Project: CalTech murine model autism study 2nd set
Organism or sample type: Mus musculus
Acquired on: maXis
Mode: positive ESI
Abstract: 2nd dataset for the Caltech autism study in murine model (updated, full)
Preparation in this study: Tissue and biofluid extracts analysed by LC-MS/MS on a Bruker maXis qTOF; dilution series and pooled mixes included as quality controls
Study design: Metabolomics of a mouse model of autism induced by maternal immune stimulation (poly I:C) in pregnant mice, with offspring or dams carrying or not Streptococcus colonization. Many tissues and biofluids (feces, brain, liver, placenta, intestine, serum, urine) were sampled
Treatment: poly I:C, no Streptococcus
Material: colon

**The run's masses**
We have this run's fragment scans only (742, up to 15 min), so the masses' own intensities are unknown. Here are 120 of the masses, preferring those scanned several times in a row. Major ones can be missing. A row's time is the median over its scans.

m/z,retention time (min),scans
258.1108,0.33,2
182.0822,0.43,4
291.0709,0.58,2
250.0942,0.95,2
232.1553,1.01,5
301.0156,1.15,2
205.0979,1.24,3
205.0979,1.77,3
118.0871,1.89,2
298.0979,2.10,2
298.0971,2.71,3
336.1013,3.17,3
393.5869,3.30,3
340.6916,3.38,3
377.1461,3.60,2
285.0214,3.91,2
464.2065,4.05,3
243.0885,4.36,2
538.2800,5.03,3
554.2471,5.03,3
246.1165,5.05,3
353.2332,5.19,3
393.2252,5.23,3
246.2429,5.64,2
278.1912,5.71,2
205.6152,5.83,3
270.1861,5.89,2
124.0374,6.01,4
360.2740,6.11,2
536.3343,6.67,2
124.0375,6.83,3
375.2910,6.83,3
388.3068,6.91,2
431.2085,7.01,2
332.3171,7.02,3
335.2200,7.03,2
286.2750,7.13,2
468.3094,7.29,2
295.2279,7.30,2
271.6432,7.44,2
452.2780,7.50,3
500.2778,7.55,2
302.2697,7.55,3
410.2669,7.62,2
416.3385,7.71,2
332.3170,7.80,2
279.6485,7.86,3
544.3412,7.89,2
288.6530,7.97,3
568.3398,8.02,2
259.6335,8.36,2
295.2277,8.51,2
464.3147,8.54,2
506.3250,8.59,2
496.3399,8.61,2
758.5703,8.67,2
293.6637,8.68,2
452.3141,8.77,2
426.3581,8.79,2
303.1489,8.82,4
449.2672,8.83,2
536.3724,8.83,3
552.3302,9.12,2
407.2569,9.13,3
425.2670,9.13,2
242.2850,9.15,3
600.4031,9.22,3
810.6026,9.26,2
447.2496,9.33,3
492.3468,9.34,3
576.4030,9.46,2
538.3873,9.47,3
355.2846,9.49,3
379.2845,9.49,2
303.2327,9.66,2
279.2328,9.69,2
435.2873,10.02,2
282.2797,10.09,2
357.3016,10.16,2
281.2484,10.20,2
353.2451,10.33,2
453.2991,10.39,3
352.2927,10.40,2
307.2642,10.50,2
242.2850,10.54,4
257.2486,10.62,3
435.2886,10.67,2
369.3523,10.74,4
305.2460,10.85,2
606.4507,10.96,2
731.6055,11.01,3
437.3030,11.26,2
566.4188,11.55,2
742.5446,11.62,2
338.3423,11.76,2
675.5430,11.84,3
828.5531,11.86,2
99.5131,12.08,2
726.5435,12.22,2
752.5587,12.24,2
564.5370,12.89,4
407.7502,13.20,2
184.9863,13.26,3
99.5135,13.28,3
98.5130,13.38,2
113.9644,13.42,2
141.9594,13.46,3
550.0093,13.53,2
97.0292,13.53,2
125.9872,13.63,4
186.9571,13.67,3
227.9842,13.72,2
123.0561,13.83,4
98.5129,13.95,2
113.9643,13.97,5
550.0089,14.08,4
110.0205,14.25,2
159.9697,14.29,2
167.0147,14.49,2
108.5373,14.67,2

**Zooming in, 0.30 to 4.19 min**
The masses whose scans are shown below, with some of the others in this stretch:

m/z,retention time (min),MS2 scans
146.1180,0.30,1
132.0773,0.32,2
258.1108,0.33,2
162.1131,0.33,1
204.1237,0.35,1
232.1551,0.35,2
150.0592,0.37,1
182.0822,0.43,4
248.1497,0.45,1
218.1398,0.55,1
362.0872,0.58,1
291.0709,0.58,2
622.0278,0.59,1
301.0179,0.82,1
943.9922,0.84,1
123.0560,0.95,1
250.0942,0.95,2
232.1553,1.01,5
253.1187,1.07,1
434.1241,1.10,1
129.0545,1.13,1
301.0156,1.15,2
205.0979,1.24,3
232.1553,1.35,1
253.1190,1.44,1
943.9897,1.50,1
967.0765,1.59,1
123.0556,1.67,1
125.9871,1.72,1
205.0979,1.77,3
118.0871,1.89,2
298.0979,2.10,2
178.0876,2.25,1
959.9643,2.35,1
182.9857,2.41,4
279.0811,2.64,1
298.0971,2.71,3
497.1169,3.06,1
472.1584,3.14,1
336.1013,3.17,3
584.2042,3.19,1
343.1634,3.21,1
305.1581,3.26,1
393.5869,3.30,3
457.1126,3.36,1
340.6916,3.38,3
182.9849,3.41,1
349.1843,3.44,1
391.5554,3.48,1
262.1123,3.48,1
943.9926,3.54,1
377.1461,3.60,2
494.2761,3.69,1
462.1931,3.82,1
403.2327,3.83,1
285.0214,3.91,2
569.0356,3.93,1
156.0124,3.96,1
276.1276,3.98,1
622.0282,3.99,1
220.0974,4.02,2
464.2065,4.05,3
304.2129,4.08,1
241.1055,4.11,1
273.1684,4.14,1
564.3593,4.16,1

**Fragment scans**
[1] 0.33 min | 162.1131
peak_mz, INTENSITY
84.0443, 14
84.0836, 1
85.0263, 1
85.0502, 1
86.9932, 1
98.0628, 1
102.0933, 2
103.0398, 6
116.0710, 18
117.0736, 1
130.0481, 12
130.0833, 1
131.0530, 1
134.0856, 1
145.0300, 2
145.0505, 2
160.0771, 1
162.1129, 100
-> The ion is C7H16NO3+.
Peak formulas, by exact mass:
  m/z 162.1129 C7H16NO3+ (precursor)
  m/z 116.0710 C5H10NO2+ (loss of C2H6O)
  m/z 103.0398 C4H7O3+ (loss of C3H9N)
  m/z 84.0443 C4H6NO+

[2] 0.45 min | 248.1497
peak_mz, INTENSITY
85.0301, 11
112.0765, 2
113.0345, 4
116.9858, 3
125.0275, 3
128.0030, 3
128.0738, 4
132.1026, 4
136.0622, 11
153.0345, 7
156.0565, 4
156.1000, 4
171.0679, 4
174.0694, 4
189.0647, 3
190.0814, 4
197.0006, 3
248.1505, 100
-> Ion formula probably C11H22NO5+. The call may need more than this one scan.

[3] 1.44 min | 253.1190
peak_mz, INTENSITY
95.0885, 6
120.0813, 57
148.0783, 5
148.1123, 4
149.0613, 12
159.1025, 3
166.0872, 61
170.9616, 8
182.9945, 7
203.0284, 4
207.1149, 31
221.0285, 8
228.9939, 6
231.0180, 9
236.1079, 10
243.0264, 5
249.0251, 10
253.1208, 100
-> Ion C12H17N2O4+, likely [M+H]+ of C12H16N2O4; structure open. Likely class: Carboxylic acids and derivatives.
Peak formulas, by exact mass:
  m/z 253.1208 C12H17N2O4+ (precursor)
  m/z 207.1149 C11H15N2O2+ (loss of CH2O2)
  m/z 166.0872 C9H12NO2+ (loss of C3H5NO2)
  m/z 159.1025 C8H15O3+ (loss of C4H2N2O)
  m/z 149.0613 C9H9O2+ (loss of C3H8N2O2)
  m/z 148.1123 C10H14N+ (loss of C2H3NO4)
  m/z 120.0813 C8H10N+ (loss of C4H7NO4)
Structure candidates for C12H16N2O4 [M+H]+, most likely first:
  Ser-phe, NC(CO)C(=O)NC(Cc1ccccc1)C(=O)O (18%)
  something else (82%)

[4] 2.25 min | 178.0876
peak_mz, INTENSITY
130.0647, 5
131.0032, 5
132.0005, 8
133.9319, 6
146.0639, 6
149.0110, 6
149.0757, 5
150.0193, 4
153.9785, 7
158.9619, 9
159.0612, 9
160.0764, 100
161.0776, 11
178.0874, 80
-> Tentatively 5-Hydroxytryptophol, OCCc1c[nH]c2ccc(O)cc12 (C10H11NO2, [M+H]+). A better scan would help confirm this.
Peak formulas, by exact mass:
  m/z 178.0874 C10H12NO2+ (precursor)
  m/z 160.0764 C10H10NO+ (loss of H2O)
  m/z 130.0647 C9H8N+ (loss of CH4O2)
Structure candidates for C10H11NO2 [M+H]+, most likely first:
  5-Hydroxytryptophol, OCCc1c[nH]c2ccc(O)cc12 (56%)
  something else (44%)

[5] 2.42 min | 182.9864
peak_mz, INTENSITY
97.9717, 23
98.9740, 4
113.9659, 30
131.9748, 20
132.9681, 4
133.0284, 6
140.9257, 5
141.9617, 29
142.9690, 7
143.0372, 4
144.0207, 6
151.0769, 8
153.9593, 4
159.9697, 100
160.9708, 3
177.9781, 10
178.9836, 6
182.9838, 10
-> Reads as inorganic or metal-containing ion.

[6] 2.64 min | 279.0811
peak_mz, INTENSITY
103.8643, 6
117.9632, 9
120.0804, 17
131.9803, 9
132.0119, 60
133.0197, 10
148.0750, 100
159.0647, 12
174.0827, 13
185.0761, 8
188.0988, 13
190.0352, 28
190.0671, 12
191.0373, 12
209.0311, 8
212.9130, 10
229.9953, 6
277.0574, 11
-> Ion formula probably C13H15N2O3S+.

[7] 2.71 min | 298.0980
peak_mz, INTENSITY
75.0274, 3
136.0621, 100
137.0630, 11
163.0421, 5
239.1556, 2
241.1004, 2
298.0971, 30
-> Likely 5'-methylthioadenosine, CSCC1OC(n2cnc3c(N)ncnc32)C(O)C1O (C11H15N5O3S, [M+H]+). Likely class: 5'-deoxyribonucleosides.
Peak formulas, by exact mass:
  m/z 298.0971 C11H16N5O3S+ (precursor)
  m/z 163.0421 C6H11O3S+ (loss of C5H5N5)
  m/z 136.0621 C5H6N5+ protonated adenine
Structure candidates for C11H15N5O3S [M+H]+, most likely first:
  5'-methylthioadenosine, CSCC1OC(n2cnc3c(N)ncnc32)C(O)C1O (81%)
  something else (19%)

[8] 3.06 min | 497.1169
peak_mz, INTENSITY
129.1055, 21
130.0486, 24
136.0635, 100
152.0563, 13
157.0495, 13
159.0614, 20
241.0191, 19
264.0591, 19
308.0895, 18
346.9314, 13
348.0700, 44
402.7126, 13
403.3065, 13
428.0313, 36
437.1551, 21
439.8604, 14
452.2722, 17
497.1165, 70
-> Ion formula probably C18H22N6O9P+. A better scan would help confirm this.

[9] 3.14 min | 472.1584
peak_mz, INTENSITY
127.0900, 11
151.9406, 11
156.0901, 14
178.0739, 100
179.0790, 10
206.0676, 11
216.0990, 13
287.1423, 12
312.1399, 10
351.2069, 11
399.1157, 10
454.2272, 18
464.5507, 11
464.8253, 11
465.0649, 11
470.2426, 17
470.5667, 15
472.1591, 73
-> Ion C20H22N7O7+, likely [M+H]+ of C20H21N7O7; structure open. Likely class: Carboxylic acids and derivatives. A better scan would help confirm this.
Peak formulas, by exact mass:
  m/z 472.1591 C20H22N7O7+ (precursor)
  m/z 178.0739 C7H8N5O+
Structure candidates for C20H21N7O7 [M+H]+, most likely first:
  10-Formyldihydrofolate, Nc1nc2c(c(=O)[nH]1)N=C(CN(C=O)c1ccc(C(=O)NC(CCC(=O)O)C(=O)O)cc1)CN2 (33%)
  Nc1nc2c(c(=O)[nH]1)N1C(=O)N(c3ccc(C(=O)NC(CCC(=O)O)C(=O)O)cc3)CC1CN2 (4%)
  something else (63%)

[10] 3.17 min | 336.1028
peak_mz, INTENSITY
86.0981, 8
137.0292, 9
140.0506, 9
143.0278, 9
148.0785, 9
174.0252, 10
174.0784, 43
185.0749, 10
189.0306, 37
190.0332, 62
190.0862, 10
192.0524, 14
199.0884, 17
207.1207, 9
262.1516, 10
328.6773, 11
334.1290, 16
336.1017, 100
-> Ion C15H18N3O4S+, likely [M+H]+ of C15H17N3O4S; structure open. Likely class: Carboxylic acids and derivatives. A better scan would help confirm this.
Peak formulas, by exact mass:
  m/z 336.1017 C15H18N3O4S+ (precursor)
  m/z 199.0884 C12H11N2O+ (loss of C3H7NO3S)
  m/z 192.0524 C9H8N2O3+•
  m/z 190.0862 C11H12NO2+ (loss of C4H6N2O2S)
  m/z 190.0332 C10H8NOS+ (loss of C5H10N2O3)
  m/z 189.0306 C9H5N2O3+ (loss of C6H13NOS)
  m/z 185.0749 C8H13N2OS+ (loss of C7H5NO3)
  m/z 174.0784 C10H10N2O+•
  m/z 174.0252 C9H6N2S+•
  m/z 143.0278 C5H7N2OS+ (loss of C10H11NO3)
  m/z 140.0506 C10H6N+ (loss of C5H12N2O4S)
  m/z 137.0292 C7H7NS+•
Structure candidates for C15H17N3O4S [M+H]+, most likely first:
  O=C(O)CNC(=O)C1CSC(Cc2c[nH]c3ccc(O)cc23)N1 (in silico) (18%)
  something else (82%)

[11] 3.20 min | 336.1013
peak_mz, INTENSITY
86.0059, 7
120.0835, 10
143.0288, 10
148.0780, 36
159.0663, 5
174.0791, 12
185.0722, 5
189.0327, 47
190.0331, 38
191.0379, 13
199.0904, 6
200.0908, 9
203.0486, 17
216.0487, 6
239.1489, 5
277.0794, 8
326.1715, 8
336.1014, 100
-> Ion formula probably C15H18N3O4S+.
Peak formulas, by exact mass:
  m/z 336.1014 C15H18N3O4S+ (precursor)
  m/z 277.0794 C14H15NO3S+•
  m/z 216.0487 C12H10NOS+ (loss of C3H8N2O3)
  m/z 203.0486 C7H11N2O3S+ (loss of C8H7NO)
  m/z 199.0904 C9H15N2OS+ (loss of C6H3NO3)
  m/z 190.0331 C10H8NOS+ (loss of C5H10N2O3)
  m/z 189.0327 C6H9N2O3S+ (loss of C9H9NO)
  m/z 185.0722 C11H9N2O+ (loss of C4H9NO3S)
  m/z 174.0791 C10H10N2O+•
  m/z 159.0663 C7H11O4+ (loss of C8H7N3S)
  m/z 143.0288 C5H7N2OS+ (loss of C10H11NO3)
  m/z 86.0059 C3H4NS+

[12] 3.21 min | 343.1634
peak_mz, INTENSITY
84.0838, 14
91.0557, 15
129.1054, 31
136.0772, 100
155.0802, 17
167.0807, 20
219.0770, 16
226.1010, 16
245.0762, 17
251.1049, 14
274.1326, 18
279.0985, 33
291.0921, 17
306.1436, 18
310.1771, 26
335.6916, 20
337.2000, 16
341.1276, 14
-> By mass alone: 136.0772 C8H10NO+, 91.0557 C7H7+.

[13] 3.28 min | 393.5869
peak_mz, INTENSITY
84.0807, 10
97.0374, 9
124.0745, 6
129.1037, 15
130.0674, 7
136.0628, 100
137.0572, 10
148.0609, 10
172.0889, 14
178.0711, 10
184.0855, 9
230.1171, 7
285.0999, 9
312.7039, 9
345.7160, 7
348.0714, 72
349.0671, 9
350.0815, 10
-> By mass alone: 129.1037 C6H13N2O+, 84.0807 C5H10N+.

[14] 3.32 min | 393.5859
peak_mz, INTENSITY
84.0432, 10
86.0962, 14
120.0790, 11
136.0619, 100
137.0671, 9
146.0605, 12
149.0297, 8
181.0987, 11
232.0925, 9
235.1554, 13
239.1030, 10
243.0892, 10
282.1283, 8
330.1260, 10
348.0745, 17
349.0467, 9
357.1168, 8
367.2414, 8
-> By mass alone: 86.0962 C5H12N+.

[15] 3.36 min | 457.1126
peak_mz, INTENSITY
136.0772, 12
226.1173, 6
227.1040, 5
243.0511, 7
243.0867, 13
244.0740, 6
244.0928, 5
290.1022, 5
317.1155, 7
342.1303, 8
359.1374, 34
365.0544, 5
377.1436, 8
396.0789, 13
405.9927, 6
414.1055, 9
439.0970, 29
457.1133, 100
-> Likely flavin mononucleotide, Cc1cc2nc3c(O)nc(=O)nc-3n(CC(O)C(O)C(O)COP(=O)(O)O)c2cc1C (C17H21N4O9P, [M+H]+).

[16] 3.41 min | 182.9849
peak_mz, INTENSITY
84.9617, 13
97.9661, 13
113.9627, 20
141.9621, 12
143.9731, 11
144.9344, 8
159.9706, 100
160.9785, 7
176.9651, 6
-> Reads as inorganic or metal-containing ion.

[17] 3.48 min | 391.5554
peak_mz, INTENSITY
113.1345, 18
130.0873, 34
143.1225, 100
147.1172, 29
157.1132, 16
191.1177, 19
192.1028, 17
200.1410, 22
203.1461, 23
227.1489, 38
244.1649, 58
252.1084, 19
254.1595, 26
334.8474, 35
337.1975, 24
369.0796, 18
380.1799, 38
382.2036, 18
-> By mass alone: 147.1172 C11H15+, 130.0873 C6H12NO2+.

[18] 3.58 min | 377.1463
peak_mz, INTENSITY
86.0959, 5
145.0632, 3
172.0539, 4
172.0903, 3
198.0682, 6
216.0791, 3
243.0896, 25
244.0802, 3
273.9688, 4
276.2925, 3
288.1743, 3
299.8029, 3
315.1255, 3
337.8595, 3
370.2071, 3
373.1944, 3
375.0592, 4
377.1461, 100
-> Tentatively Riboflavin, Cc1cc2nc3c(=O)[nH]c(=O)nc-3n(CC(O)C(O)C(O)CO)c2cc1C (C17H20N4O6, [M+H]+).

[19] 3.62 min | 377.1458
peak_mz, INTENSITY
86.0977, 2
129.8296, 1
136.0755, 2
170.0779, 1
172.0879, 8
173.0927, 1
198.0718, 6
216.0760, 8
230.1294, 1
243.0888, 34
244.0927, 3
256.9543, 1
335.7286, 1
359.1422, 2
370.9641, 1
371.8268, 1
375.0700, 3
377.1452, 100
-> Tentatively Riboflavin, Cc1cc2nc3c(=O)[nH]c(=O)nc-3n(CC(O)C(O)C(O)CO)c2cc1C (C17H20N4O6, [M+H]+). Likely class: Pteridines and derivatives.
Peak formulas, by exact mass:
  m/z 377.1452 C17H21N4O6+ (precursor)
  m/z 216.0760 C11H10N3O2+ (loss of C6H11NO4)
  m/z 198.0718 C4H12N3O6+ (loss of C13H9N)
  m/z 172.0879 C10H10N3+
  m/z 136.0755 C8H10NO+
  m/z 86.0977 C5H12N+
Structure candidates for C17H20N4O6 [M+H]+, most likely first:
  Riboflavin, Cc1cc2nc3c(=O)[nH]c(=O)nc-3n(CC(O)C(O)C(O)CO)c2cc1C (54%)
  something else (46%)

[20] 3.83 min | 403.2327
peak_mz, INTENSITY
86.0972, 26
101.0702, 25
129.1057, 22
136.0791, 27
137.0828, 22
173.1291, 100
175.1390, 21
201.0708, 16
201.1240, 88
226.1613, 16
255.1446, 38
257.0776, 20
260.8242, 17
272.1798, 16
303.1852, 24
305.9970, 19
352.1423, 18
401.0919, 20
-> By mass alone: 101.0702 C4H9N2O+, 86.0972 C5H12N+.

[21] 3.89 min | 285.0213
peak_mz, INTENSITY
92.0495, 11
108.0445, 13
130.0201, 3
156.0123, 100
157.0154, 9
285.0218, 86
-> Sulfachloropyridazine, Nc1ccc(S(=O)(=O)Nc2ccc(Cl)nn2)cc1 or a close isomer (C10H9ClN4O2S, [M+H]+). Likely class: Benzene and substituted derivatives.
Peak formulas, by exact mass:
  m/z 285.0218 C10H10ClN4O2S+ (precursor)
  m/z 156.0123 C6H6NO2S+ (loss of C4H4ClN3)
  m/z 108.0445 C6H6NO+ (loss of C4H4ClN3OS)
  m/z 92.0495 C6H6N+ (loss of C4H4ClN3O2S)
Structure candidates for C10H9ClN4O2S [M+H]+, most likely first:
  Sulfachloropyridazine, Nc1ccc(S(=O)(=O)Nc2ccc(Cl)nn2)cc1 (46%)
  Sulfaclozine, Nc1ccc(S(=O)(=O)Nc2cncc(Cl)n2)cc1 (4%)
  something else (50%)

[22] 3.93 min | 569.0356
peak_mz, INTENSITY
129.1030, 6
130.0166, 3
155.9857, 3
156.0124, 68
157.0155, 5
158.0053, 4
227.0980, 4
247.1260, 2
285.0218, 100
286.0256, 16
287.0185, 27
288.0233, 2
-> Elutes with scan 21, and together they fit one molecule, C10H9ClN4O2S, as [M+H]+ there and [2M+H]+ here. The ion is then C20H19Cl2N8O4S2+.
Peak formulas, by exact mass:
  m/z 156.0124 C6H6NO2S+
  m/z 129.1030 C6H13N2O+

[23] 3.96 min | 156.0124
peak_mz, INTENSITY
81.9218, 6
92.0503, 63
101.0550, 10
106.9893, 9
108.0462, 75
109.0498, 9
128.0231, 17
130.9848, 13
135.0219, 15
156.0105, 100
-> Ion formula probably C6H6NO2S+. May be an in-source fragment.

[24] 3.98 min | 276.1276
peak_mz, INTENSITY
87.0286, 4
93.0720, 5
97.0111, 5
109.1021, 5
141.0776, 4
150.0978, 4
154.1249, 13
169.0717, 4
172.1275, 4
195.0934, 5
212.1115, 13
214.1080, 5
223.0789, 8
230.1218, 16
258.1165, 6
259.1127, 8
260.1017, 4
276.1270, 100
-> Ion formula probably C12H22NO4S+. A better scan would help confirm this.

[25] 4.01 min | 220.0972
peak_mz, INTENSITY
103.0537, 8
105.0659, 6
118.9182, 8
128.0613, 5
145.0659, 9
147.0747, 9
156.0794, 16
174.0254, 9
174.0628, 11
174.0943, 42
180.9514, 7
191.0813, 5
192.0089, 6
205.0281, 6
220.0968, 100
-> The ion is C12H14NO3+.

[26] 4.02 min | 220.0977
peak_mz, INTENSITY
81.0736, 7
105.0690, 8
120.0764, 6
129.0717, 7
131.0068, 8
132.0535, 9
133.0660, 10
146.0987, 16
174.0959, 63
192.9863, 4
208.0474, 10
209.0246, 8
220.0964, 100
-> The ion is C12H14NO3+.

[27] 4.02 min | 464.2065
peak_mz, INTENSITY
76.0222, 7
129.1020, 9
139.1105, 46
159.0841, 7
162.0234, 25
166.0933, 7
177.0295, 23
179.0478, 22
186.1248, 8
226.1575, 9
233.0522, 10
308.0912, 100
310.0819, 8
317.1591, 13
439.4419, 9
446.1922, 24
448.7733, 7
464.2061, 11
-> [M+H]+ of C19H33N3O8S; probably 4-hydroxynonenal glutathione, CCCCCC(O)C(CC=O)SCC(NC(=O)CCC(N)C(=O)O)C(=O)NCC(=O)O or a near isomer. Likely class: Carboxylic acids and derivatives.
Peak formulas, by exact mass:
  m/z 464.2061 C19H34N3O8S+ (precursor)
  m/z 308.0912 C10H18N3O6S+ (loss of C9H16O2)
  m/z 186.1248 C8H16N3O2+
  m/z 177.0295 C8H5N2O3+
  m/z 162.0234 C5H8NO3S+
  m/z 159.0841 C8H15OS+
  m/z 129.1020 C6H13N2O+
  m/z 76.0222 C2H6NS+
Structure candidates for C19H33N3O8S [M+H]+, most likely first:
  4-hydroxynonenal glutathione, CCCCCC(O)C(CC=O)SCC(NC(=O)CCC(N)C(=O)O)C(=O)NCC(=O)O (37%)
  GSHNA, CCCCCC1OC(O)CC1SCC(NC(=O)CCC(N)C(=O)O)C(=O)NCC(=O)O (23%)
  something else (40%)

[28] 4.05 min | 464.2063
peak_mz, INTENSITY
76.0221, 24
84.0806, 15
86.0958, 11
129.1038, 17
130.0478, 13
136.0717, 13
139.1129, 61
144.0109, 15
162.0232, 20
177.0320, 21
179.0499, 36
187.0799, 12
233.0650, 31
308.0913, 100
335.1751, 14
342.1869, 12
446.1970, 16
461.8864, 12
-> [M+H]+ of C19H33N3O8S; probably 4-hydroxynonenal glutathione, CCCCCC(O)C(CC=O)SCC(NC(=O)CCC(N)C(=O)O)C(=O)NCC(=O)O or a near isomer. Likely class: Carboxylic acids and derivatives.
Peak formulas, by exact mass:
  m/z 446.1970 C19H32N3O7S+ (loss of H2O)
  m/z 308.0913 C10H18N3O6S+ (loss of C9H16O2)
  m/z 187.0799 C9H15O2S+
  m/z 162.0232 C5H8NO3S+
  m/z 144.0109 C5H6NO2S+
  m/z 139.1129 C9H15O+
  m/z 136.0717 C3H10N3O3+
  m/z 129.1038 C6H13N2O+
  m/z 86.0958 C5H12N+
  m/z 84.0806 C5H10N+
  m/z 76.0221 C2H6NS+
Structure candidates for C19H33N3O8S [M+H]+, most likely first:
  4-hydroxynonenal glutathione, CCCCCC(O)C(CC=O)SCC(NC(=O)CCC(N)C(=O)O)C(=O)NCC(=O)O (39%)
  GSHNA, CCCCCC1OC(O)CC1SCC(NC(=O)CCC(N)C(=O)O)C(=O)NCC(=O)O (33%)
  CCCCCC(O)CC=C(O)NC(CCC(=O)NC(CS)C(=O)NCC(=O)O)C(=O)O (5%)
  something else (23%)

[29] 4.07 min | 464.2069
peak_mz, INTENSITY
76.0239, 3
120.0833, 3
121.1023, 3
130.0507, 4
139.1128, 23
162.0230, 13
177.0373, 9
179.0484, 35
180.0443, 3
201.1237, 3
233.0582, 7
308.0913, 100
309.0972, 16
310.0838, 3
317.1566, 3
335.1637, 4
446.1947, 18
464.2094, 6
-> [M+H]+ of C19H33N3O8S; probably 4-hydroxynonenal glutathione, CCCCCC(O)C(CC=O)SCC(NC(=O)CCC(N)C(=O)O)C(=O)NCC(=O)O or a near isomer.
Peak formulas, by exact mass:
  m/z 464.2094 C19H34N3O8S+ (precursor)
  m/z 446.1947 C19H32N3O7S+ (loss of H2O)
  m/z 308.0913 C10H18N3O6S+ (loss of C9H16O2)
  m/z 233.0582 C8H13N2O4S+
  m/z 177.0373 C10H9OS+
  m/z 162.0230 C5H8NO3S+
  m/z 139.1128 C9H15O+
  m/z 130.0507 C5H8NO3+

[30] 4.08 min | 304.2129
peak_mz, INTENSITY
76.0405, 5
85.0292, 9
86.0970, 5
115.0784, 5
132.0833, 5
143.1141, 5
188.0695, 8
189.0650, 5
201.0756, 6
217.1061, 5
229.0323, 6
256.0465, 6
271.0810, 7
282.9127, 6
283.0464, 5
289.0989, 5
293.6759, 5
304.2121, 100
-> The ion is C15H30NO5+. A better scan would help confirm this.

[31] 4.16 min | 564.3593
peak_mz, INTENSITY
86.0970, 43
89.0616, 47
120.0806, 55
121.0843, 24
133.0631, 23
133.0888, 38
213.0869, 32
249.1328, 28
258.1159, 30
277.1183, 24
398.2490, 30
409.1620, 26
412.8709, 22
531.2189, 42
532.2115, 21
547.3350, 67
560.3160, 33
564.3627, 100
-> Losses from the precursor: NH3 to 547.3350. By mass alone: 120.0806 C8H10N+, 86.0970 C5H12N+.

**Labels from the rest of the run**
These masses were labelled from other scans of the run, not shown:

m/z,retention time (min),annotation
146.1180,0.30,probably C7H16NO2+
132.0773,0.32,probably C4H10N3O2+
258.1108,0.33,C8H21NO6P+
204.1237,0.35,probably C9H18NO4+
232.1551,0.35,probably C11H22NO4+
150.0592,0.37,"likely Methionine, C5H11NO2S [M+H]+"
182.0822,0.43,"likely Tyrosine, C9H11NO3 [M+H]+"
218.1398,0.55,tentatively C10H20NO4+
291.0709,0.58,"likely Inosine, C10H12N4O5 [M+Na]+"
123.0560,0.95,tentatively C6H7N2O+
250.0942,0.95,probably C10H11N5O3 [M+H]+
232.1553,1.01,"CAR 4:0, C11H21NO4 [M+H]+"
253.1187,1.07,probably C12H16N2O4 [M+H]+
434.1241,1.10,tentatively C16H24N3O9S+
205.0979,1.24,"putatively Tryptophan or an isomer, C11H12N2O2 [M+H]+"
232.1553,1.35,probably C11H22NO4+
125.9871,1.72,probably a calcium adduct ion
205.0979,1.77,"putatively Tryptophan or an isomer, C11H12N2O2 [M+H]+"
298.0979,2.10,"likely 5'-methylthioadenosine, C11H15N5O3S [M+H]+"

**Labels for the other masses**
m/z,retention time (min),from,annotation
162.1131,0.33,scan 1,C7H16NO3+
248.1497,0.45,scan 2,tentatively C11H22NO5+
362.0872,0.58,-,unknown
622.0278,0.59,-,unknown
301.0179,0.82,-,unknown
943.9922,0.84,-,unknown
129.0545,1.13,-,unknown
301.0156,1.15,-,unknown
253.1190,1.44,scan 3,probably C12H16N2O4 [M+H]+
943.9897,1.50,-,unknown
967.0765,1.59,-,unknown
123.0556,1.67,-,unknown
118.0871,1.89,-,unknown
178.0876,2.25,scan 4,"tentatively 5-Hydroxytryptophol, C10H11NO2 [M+H]+"
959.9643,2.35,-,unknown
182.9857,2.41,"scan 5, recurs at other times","probably an inorganic or metal-containing ion (perhaps background, or a peak's tail)"
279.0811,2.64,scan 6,tentatively C13H15N2O3S+
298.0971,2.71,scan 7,"likely 5'-methylthioadenosine, C11H15N5O3S [M+H]+"
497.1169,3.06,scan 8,tentatively C18H22N6O9P+
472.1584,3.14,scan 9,probably C20H21N7O7 [M+H]+
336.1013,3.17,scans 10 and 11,probably C15H17N3O4S [M+H]+
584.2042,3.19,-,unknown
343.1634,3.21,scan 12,unknown
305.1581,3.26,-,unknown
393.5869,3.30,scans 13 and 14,unknown
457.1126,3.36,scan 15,"likely flavin mononucleotide, C17H21N4O9P [M+H]+"
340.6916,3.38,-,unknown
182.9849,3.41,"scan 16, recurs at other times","probably an inorganic or metal-containing ion (perhaps background, or a peak's tail)"
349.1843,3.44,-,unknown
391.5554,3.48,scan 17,unknown
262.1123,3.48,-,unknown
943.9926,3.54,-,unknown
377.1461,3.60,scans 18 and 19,"tentatively Riboflavin, C17H20N4O6 [M+H]+"
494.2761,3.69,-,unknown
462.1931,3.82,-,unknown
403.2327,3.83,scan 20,unknown
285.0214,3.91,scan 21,"Sulfachloropyridazine or an isomer, C10H9ClN4O2S [M+H]+, often an added standard"
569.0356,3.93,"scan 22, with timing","probably [2M+H]+ of the molecule that gives 285.0214 (Sulfachloropyridazine or an isomer), often an added standard"
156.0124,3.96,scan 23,tentatively C6H6NO2S+
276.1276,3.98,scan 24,tentatively C12H22NO4S+
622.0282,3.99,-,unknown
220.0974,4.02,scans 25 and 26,probably C12H14NO3+
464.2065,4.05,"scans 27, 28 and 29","likely 4-hydroxynonenal glutathione or an isomer, C19H33N3O8S [M+H]+"
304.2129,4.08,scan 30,probably C15H30NO5+
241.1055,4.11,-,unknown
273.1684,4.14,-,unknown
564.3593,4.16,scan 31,unknown

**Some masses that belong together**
- At 3.91 min, 2 masses probably come from one molecule, Sulfachloropyridazine or an isomer (C10H9ClN4O2S), often an added standard: 285.0214 [M+H]+ and 569.0356 [2M+H]+.